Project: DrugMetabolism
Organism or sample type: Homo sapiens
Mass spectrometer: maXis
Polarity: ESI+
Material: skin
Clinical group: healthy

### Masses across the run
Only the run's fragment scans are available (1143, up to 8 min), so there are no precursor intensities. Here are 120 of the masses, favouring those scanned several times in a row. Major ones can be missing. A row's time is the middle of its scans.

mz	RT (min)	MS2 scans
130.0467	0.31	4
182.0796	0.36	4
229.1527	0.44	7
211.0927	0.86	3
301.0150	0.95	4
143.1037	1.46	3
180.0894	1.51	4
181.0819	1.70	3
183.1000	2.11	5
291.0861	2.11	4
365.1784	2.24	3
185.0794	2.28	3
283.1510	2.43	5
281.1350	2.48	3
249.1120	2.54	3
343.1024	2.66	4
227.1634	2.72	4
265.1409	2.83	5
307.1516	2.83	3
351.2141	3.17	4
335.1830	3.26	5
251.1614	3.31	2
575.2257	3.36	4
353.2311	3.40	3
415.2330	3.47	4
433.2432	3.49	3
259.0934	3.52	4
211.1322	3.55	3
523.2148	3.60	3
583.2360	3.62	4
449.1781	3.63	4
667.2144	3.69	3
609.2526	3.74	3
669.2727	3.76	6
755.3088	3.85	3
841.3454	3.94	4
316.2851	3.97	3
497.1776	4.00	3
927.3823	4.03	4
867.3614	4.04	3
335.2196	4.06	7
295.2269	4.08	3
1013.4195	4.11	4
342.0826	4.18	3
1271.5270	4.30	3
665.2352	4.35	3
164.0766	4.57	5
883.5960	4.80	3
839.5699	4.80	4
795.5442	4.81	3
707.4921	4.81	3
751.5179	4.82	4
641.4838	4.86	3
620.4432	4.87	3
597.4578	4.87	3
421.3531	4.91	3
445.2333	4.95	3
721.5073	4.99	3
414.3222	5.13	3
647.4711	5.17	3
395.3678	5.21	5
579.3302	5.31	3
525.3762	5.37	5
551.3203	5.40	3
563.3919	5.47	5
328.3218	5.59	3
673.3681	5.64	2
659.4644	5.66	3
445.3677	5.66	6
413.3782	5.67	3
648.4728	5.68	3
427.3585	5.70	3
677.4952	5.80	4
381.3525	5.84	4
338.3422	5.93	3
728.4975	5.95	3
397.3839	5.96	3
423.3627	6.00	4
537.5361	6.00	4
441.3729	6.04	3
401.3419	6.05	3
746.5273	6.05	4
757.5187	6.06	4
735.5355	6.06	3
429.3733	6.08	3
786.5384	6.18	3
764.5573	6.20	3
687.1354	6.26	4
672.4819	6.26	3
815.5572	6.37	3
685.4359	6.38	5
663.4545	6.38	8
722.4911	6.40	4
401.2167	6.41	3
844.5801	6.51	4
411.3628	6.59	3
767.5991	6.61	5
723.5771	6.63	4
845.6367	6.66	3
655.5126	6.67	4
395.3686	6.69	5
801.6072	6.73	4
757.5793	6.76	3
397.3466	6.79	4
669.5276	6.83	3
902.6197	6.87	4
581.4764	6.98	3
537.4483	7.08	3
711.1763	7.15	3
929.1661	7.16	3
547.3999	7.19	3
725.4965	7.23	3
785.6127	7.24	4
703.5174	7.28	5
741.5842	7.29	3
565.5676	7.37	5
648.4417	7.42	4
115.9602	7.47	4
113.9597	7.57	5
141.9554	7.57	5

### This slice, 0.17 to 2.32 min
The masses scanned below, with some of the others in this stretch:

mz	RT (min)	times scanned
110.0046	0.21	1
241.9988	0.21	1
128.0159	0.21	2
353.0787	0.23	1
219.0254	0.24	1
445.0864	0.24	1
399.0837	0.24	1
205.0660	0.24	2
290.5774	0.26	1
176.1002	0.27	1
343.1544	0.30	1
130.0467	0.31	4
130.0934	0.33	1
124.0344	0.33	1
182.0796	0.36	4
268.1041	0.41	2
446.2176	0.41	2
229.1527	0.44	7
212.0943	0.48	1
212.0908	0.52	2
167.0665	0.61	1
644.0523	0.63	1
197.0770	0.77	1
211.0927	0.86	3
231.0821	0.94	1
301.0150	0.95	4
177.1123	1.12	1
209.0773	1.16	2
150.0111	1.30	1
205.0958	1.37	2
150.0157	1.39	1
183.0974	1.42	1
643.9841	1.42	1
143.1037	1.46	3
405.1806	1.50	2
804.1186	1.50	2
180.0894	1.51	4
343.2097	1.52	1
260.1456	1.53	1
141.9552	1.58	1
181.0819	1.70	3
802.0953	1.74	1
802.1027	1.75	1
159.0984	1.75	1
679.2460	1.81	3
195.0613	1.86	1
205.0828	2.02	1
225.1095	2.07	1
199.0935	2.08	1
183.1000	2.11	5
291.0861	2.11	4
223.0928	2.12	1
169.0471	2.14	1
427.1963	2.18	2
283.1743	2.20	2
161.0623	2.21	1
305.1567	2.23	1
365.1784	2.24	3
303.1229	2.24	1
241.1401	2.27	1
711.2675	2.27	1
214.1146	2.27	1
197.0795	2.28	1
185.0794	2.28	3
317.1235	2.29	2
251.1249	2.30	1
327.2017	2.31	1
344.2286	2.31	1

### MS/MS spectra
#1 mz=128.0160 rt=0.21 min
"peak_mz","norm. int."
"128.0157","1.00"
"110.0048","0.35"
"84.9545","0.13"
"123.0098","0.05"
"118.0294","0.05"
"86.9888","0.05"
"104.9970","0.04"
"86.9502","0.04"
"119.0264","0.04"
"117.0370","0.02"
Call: Tentatively Pyrithione, On1ccccc1=S (C5H5NOS, [M+H]+). Class: Pyridines and derivatives.
Peak assignments:
  m/z 86.9888 C3H3OS+
  m/z 110.0048 C5H4NS+
  m/z 128.0157 precursor
Possible structures for C5H5NOS [M+H]+ (probability):
  Pyrithione, On1ccccc1=S, p=64%
  none of these, p=36%

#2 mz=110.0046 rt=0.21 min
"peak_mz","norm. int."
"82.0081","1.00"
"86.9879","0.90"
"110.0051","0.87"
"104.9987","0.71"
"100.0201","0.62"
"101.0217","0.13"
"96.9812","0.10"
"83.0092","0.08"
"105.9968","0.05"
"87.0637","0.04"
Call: Comes out with scan 1, and the two masses fit one molecule, C5H5NOS, as [M+H]+ there and [M+H-H2O]+ here. The ion is then C5H4NS+.

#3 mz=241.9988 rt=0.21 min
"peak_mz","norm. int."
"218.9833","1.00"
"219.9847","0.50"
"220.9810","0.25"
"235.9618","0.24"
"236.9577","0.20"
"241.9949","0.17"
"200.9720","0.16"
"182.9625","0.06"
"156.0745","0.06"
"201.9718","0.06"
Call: Reads as inorganic or metal-containing ion.

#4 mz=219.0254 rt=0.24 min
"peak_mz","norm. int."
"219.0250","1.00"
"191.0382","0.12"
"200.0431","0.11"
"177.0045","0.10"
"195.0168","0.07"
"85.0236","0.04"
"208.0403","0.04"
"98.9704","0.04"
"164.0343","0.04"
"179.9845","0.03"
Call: Unknown.

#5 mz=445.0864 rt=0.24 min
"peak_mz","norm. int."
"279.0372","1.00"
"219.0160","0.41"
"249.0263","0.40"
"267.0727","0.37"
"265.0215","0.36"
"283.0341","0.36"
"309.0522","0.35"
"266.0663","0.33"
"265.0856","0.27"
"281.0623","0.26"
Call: Reads as metal adduct ion.

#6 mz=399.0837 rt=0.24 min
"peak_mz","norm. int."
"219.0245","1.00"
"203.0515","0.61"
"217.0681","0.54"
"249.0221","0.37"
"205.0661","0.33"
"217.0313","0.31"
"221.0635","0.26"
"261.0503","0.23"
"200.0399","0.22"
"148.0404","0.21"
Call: Formula candidates: C16H19N2O8S+ 0.10.

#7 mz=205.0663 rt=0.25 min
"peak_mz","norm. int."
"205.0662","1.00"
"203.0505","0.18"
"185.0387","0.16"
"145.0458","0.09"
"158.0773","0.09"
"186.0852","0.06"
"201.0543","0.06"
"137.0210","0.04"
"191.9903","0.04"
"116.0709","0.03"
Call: Mass differences fit C2H4O2 to 145.0458. Small ions: 116.0709 C5H10NO2+.

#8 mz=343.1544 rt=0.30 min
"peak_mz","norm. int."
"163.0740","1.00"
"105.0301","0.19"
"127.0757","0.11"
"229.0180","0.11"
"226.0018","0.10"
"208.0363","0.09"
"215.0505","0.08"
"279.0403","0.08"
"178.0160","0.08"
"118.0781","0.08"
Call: Tentatively Di(propylene glycol) dibenzoate, CC(COCC(C)OC(=O)c1ccccc1)OC(=O)c1ccccc1 (C20H22O5, [M+H]+).
Peak assignments:
  m/z 127.0757 C7H11O2+
  m/z 163.0740 C10H11O2+
Possible structures for C20H22O5 [M+H]+ (probability):
  Di(propylene glycol) dibenzoate, CC(COCC(C)OC(=O)c1ccccc1)OC(=O)c1ccccc1, p=52%
  2-(2-benzoyloxypropoxy)propyl benzoate, CC(COC(=O)c1ccccc1)OCC(C)OC(=O)c1ccccc1, p=6%
  3-(3-benzoyloxypropoxy)propyl benzoate, O=C(OCCCOCCCOC(=O)c1ccccc1)c1ccccc1, p=6%
  none of these, p=36%

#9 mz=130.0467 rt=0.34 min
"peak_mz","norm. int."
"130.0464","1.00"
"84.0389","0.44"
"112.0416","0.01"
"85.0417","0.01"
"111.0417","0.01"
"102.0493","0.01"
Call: Composition C3H9NNaO3+; not identified further. This scan alone may not settle the call.

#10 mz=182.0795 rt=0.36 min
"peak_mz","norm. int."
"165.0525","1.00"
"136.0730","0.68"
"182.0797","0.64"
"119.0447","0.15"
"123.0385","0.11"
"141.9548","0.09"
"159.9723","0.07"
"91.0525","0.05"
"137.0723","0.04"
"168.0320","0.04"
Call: Composition C9H12NO3+; not identified further. Class: Carboxylic acids and derivatives. This scan alone may not settle the call.
Peak assignments:
  m/z 91.0525 C7H7+
  m/z 165.0525 C9H9O3+
  m/z 182.0797 precursor

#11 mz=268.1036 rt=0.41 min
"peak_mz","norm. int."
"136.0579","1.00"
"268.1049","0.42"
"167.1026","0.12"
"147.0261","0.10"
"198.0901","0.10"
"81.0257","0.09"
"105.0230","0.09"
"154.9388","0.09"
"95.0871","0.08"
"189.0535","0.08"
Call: Tentatively Adenosine, Nc1ncnc2c1ncn2C1OC(CO)C(O)C1O or a related isomer (C10H13N5O4, [M+H]+). This scan alone may not settle the call.
Possible structures for C10H13N5O4 [M+H]+ (probability):
  Adenosine, Nc1ncnc2c1ncn2C1OC(CO)C(O)C1O, p=47%
  5-[(6-aminopurin-9-yl)methyl]oxolane-2,3,4-triol, Nc1ncnc2c1ncn2CC1OC(O)C(O)C1O, p=3%
  none of these, p=50%

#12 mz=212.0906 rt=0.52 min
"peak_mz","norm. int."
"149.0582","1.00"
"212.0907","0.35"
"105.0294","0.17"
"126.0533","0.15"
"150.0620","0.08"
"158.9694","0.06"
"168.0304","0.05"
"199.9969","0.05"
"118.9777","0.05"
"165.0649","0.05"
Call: Ion C10H14NO4+, likely [M+NH4]+ of C10H10O4; structure open.
Peak assignments:
  m/z 149.0582 C9H9O2+
  m/z 212.0907 precursor
Possible structures for C10H10O4 [M+NH4]+ (probability):
  2-formyloxyethyl benzoate, O=COCCOC(=O)c1ccccc1 (in silico), p=19%
  none of these, p=81%

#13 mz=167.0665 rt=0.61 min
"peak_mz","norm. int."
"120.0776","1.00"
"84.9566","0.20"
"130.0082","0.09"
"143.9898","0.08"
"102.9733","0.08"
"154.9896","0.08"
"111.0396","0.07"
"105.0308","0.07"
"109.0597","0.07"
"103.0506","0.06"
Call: Best ion formula, uncertain: C4H11N2O5+. This ion alone may not settle the call. Some main peaks are unassigned, so the spectrum may be mixed.

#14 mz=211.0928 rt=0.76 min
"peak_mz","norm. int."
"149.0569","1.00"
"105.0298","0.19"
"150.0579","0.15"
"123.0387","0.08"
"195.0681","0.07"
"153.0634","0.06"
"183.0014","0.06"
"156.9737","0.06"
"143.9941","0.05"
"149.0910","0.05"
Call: Best ion formula, uncertain: C9H16NaO4+. This scan alone may not settle the call.
Peak assignments:
  m/z 105.0298 C5H6NaO+
  m/z 149.0569 C7H10NaO2+

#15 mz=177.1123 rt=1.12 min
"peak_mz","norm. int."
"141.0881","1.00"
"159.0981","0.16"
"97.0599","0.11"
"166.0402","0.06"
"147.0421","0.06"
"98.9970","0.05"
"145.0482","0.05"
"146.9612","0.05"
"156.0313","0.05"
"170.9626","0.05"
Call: Composition C8H17O4+; not identified further. This scan alone may not settle the call.

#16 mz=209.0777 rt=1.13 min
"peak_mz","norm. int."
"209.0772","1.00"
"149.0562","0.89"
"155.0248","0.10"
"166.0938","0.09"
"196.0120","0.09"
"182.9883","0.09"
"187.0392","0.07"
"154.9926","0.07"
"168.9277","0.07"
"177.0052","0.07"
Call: Best ion formula, uncertain: C9H14NaO4+. This scan alone may not settle the call.
Peak assignments:
  m/z 149.0562 C7H10NaO2+
  m/z 209.0772 precursor

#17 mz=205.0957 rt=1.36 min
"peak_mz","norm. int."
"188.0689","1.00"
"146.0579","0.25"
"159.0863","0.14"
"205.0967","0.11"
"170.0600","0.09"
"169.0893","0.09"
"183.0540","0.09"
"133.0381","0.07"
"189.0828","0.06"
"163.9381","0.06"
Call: Likely 2-(1H-indol-3-ylmethylamino)acetic acid, O=C(O)CNCc1c[nH]c2ccccc12 (C11H12N2O2, [M+H]+). Class: Indoles and derivatives.
Peak assignments:
  m/z 133.0381 C7H5N2O+
  m/z 146.0579 C9H8NO+
  m/z 170.0600 C11H8NO+
  m/z 188.0689 C11H10NO2+
  m/z 205.0967 precursor
Possible structures for C11H12N2O2 [M+H]+ (probability):
  2-(1H-indol-3-ylmethylamino)acetic acid, O=C(O)CNCc1c[nH]c2ccccc12, p=82%
  Tryptophan, NC(Cc1c[nH]c2ccccc12)C(=O)O, p=8%
  none of these, p=10%

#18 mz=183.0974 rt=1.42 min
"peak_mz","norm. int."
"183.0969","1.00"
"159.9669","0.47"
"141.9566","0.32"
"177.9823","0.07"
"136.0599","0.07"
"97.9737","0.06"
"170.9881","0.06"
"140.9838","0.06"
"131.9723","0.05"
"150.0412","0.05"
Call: Reads as inorganic or metal-containing ion. This scan alone may not settle the call.

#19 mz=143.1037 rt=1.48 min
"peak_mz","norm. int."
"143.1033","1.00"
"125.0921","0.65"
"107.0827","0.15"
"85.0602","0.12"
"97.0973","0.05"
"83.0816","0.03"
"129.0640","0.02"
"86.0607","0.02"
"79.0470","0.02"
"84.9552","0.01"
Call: Best ion formula, uncertain: C6H16NaO2+. This ion alone may not settle the call.
Peak assignments:
  m/z 125.0921 C6H14NaO+
  m/z 143.1033 precursor

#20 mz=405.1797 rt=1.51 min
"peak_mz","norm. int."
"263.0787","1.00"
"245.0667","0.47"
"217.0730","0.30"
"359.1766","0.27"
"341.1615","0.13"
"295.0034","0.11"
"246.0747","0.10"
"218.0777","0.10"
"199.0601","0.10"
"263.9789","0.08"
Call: Best ion formula, uncertain: C24H25N2O4+. This scan alone may not settle the call.
Peak assignments:
  m/z 246.0747 C13H12NO4+
  m/z 263.0787 C16H11N2O2+
  m/z 341.1615 C23H21N2O+
  m/z 359.1766 C23H23N2O2+

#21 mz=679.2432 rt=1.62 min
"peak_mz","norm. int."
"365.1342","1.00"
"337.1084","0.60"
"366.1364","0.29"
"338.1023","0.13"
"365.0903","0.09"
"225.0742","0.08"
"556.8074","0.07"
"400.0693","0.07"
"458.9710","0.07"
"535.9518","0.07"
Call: Best ion formula, uncertain: C35H35N8O5S+. This scan alone may not settle the call.
Possible structures for C35H34N8O5S [M+H]+ (probability):
  [C-]#[N+]C(=Cc1cc2c(s1)-c1ccc(N(C)CCOC(=O)NCc3ccc(COc4nc(N)nc5nc[nH]c45)cc3)cc1C2(C)C)C(=O)OC, p=10%
  COC(=O)C(C#N)=Cc1cc2c(s1)-c1ccc(N(C)CCOC(=O)NCc3ccc(COc4nc(N)nc5nc[nH]c45)cc3)cc1C2(C)C, p=4%
  none of these, p=86%

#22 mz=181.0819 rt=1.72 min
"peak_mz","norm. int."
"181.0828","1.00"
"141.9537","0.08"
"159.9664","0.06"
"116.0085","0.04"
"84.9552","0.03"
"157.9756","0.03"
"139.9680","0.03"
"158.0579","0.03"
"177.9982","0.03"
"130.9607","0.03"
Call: Reads as inorganic or metal-containing ion. This scan alone may not settle the call.

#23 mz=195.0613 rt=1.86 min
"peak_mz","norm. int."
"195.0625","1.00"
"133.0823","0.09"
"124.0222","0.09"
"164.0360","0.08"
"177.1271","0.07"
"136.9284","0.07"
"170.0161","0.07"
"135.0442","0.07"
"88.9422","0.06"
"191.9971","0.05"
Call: Best ion formula, uncertain: C8H12NaO4+. This scan alone may not settle the call.

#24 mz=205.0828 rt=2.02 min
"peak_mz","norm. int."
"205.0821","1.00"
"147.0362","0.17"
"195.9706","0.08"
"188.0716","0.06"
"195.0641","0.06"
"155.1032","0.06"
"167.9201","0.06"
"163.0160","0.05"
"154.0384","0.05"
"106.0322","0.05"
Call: Best ion formula, uncertain: C10H14NaO3+. This scan alone may not settle the call.

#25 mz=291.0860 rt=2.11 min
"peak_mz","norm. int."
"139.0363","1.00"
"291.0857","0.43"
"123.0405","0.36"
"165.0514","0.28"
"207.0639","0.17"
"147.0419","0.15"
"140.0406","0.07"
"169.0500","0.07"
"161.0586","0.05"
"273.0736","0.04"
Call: Composition C15H15O6+; not identified further. This scan alone may not settle the call. Some main peaks are unassigned, so the spectrum may be mixed.

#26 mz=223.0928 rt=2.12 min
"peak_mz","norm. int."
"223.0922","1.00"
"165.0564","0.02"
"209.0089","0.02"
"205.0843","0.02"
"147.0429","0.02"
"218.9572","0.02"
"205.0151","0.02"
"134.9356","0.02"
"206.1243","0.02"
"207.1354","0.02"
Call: Best ion formula, uncertain: C10H16NaO4+. This scan alone may not settle the call.

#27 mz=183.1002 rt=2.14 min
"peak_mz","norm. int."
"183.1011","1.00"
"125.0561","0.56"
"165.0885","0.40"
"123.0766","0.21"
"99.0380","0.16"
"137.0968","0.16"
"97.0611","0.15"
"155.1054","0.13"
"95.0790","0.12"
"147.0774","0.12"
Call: Best ion formula, uncertain: C10H15O3+.

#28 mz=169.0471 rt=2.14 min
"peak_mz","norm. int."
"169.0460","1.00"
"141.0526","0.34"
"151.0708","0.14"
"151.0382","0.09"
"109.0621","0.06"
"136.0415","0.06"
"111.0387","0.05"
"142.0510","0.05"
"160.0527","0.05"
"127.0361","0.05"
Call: Best ion formula, uncertain: C6H10NaO4+. This scan alone may not settle the call.

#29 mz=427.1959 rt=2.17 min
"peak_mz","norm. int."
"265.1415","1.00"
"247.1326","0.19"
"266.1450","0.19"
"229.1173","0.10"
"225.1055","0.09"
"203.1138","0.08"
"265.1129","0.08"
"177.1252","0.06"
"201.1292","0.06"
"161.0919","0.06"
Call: Ion C21H31O9+, likely [M+H]+ of C21H30O9; structure open. This scan alone may not settle the call.
Peak assignments:
  m/z 177.1252 C12H17O+
  m/z 247.1326 C15H19O3+
  m/z 265.1415 C15H21O4+

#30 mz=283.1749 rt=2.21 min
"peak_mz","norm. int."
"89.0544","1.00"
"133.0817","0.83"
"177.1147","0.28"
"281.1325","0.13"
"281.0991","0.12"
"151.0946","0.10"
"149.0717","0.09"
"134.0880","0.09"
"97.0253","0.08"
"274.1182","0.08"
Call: Best ion formula, uncertain: C12H27O7+. Some main peaks are unassigned, so the spectrum may be mixed.

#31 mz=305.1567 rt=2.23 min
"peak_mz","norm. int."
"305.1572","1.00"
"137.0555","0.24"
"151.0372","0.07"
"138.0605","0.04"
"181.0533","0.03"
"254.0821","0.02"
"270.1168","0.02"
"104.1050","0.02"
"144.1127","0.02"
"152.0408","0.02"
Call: Tentatively Hexaethylene glycol, OCCOCCOCCOCCOCCOCCO (C12H26O7, [M+Na]+). This ion alone may not settle the call.

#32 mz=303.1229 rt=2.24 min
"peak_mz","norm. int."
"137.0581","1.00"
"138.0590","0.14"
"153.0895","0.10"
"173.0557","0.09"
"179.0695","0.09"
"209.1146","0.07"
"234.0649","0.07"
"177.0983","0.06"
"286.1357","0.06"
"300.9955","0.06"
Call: Best ion formula, uncertain: C17H19O5+.
Peak assignments:
  m/z 137.0581 C8H9O2+
  m/z 153.0895 C9H13O2+
  m/z 179.0695 C10H11O3+

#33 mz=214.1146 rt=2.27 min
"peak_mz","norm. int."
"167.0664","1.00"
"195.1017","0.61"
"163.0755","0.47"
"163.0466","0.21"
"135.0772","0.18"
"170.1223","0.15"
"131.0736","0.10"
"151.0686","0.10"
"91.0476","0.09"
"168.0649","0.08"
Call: Best ion formula, uncertain: C11H17O4+. What was isolated is the M+1 isotope of that ion.

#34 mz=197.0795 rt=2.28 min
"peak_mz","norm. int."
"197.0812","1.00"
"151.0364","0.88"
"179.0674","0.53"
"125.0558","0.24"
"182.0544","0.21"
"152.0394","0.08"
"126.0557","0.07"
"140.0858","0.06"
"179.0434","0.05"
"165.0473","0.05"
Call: Composition C10H13O4+; not identified further. This scan alone may not settle the call.

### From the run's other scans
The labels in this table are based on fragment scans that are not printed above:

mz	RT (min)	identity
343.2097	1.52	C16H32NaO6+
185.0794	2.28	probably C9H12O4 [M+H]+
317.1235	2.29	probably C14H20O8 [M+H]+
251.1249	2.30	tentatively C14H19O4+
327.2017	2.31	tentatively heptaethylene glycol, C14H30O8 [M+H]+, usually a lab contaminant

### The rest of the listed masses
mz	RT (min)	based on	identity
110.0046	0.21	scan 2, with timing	probably [M+H-H2O]+ of the molecule that gives 128.0159 (tentatively Pyrithione)
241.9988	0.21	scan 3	probably an inorganic or metal-containing ion
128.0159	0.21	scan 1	tentatively Pyrithione, C5H5NOS [M+H]+
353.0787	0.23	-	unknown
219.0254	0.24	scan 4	unknown
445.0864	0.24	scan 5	probably a metal adduct ion
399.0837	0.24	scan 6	unknown
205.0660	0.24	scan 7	unknown
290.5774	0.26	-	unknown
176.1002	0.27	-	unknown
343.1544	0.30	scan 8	tentatively Di(propylene glycol) dibenzoate, C20H22O5 [M+H]+, usually a lab contaminant
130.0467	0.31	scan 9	probably C3H9NNaO3+
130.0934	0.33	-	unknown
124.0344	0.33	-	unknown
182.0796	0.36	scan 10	probably C9H12NO3+
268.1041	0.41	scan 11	tentatively Adenosine or an isomer, C10H13N5O4 [M+H]+
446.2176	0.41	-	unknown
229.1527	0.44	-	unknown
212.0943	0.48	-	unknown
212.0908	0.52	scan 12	probably C10H10O4 [M+NH4]+
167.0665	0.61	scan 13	tentatively C4H11N2O5+ (the spectrum may be mixed)
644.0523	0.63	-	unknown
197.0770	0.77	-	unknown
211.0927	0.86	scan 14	tentatively C9H16NaO4+
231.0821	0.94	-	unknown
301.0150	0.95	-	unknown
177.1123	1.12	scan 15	probably C8H17O4+
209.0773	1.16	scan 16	tentatively C9H14NaO4+
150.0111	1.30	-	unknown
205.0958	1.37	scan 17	likely 2-(1H-indol-3-ylmethylamino)acetic acid, C11H12N2O2 [M+H]+
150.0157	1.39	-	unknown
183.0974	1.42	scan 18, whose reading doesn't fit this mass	unknown
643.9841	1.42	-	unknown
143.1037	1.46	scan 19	tentatively C6H16NaO2+
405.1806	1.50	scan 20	tentatively C24H25N2O4+
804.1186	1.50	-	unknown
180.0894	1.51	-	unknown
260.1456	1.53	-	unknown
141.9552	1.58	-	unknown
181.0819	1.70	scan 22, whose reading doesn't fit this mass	unknown
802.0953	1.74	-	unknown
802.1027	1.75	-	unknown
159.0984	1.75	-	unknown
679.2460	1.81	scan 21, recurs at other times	tentatively C35H35N8O5S+ (perhaps background, or a peak's tail)
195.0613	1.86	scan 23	tentatively C8H12NaO4+
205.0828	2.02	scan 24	tentatively C10H14NaO3+
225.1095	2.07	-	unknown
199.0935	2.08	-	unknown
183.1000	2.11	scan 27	tentatively C10H15O3+
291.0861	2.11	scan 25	probably C15H15O6+ (the spectrum may be mixed)
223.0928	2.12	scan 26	tentatively C10H16NaO4+
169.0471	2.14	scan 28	tentatively C6H10NaO4+
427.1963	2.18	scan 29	probably C21H30O9 [M+H]+
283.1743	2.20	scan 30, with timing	probably [M+H]+ of the molecule that gives 305.1567 (tentatively Hexaethylene glycol), usually a lab contaminant
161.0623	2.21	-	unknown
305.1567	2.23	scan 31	tentatively Hexaethylene glycol, C12H26O7 [M+Na]+, usually a lab contaminant
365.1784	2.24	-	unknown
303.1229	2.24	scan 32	tentatively C17H19O5+
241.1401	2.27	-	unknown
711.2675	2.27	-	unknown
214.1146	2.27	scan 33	perhaps an isotope peak of C11H17O4+
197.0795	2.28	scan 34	probably C10H13O4+
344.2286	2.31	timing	probably [M+NH4]+ of the molecule that gives 327.2017 (tentatively heptaethylene glycol), usually a lab contaminant

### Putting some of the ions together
- At 0.21 min, 2 masses probably come from one molecule, tentatively Pyrithione (C5H5NOS): 128.0159 [M+H]+ and 110.0046 [M+H-H2O]+.
- At 2.23 min, 2 masses probably come from one molecule, tentatively Hexaethylene glycol (C12H26O7), usually a lab contaminant: 305.1567 [M+Na]+ and 283.1743 [M+H]+.
- At 2.31 min, 2 masses probably come from one molecule, tentatively heptaethylene glycol (C14H30O8), usually a lab contaminant: 327.2017 [M+H]+ and 344.2286 [M+NH4]+.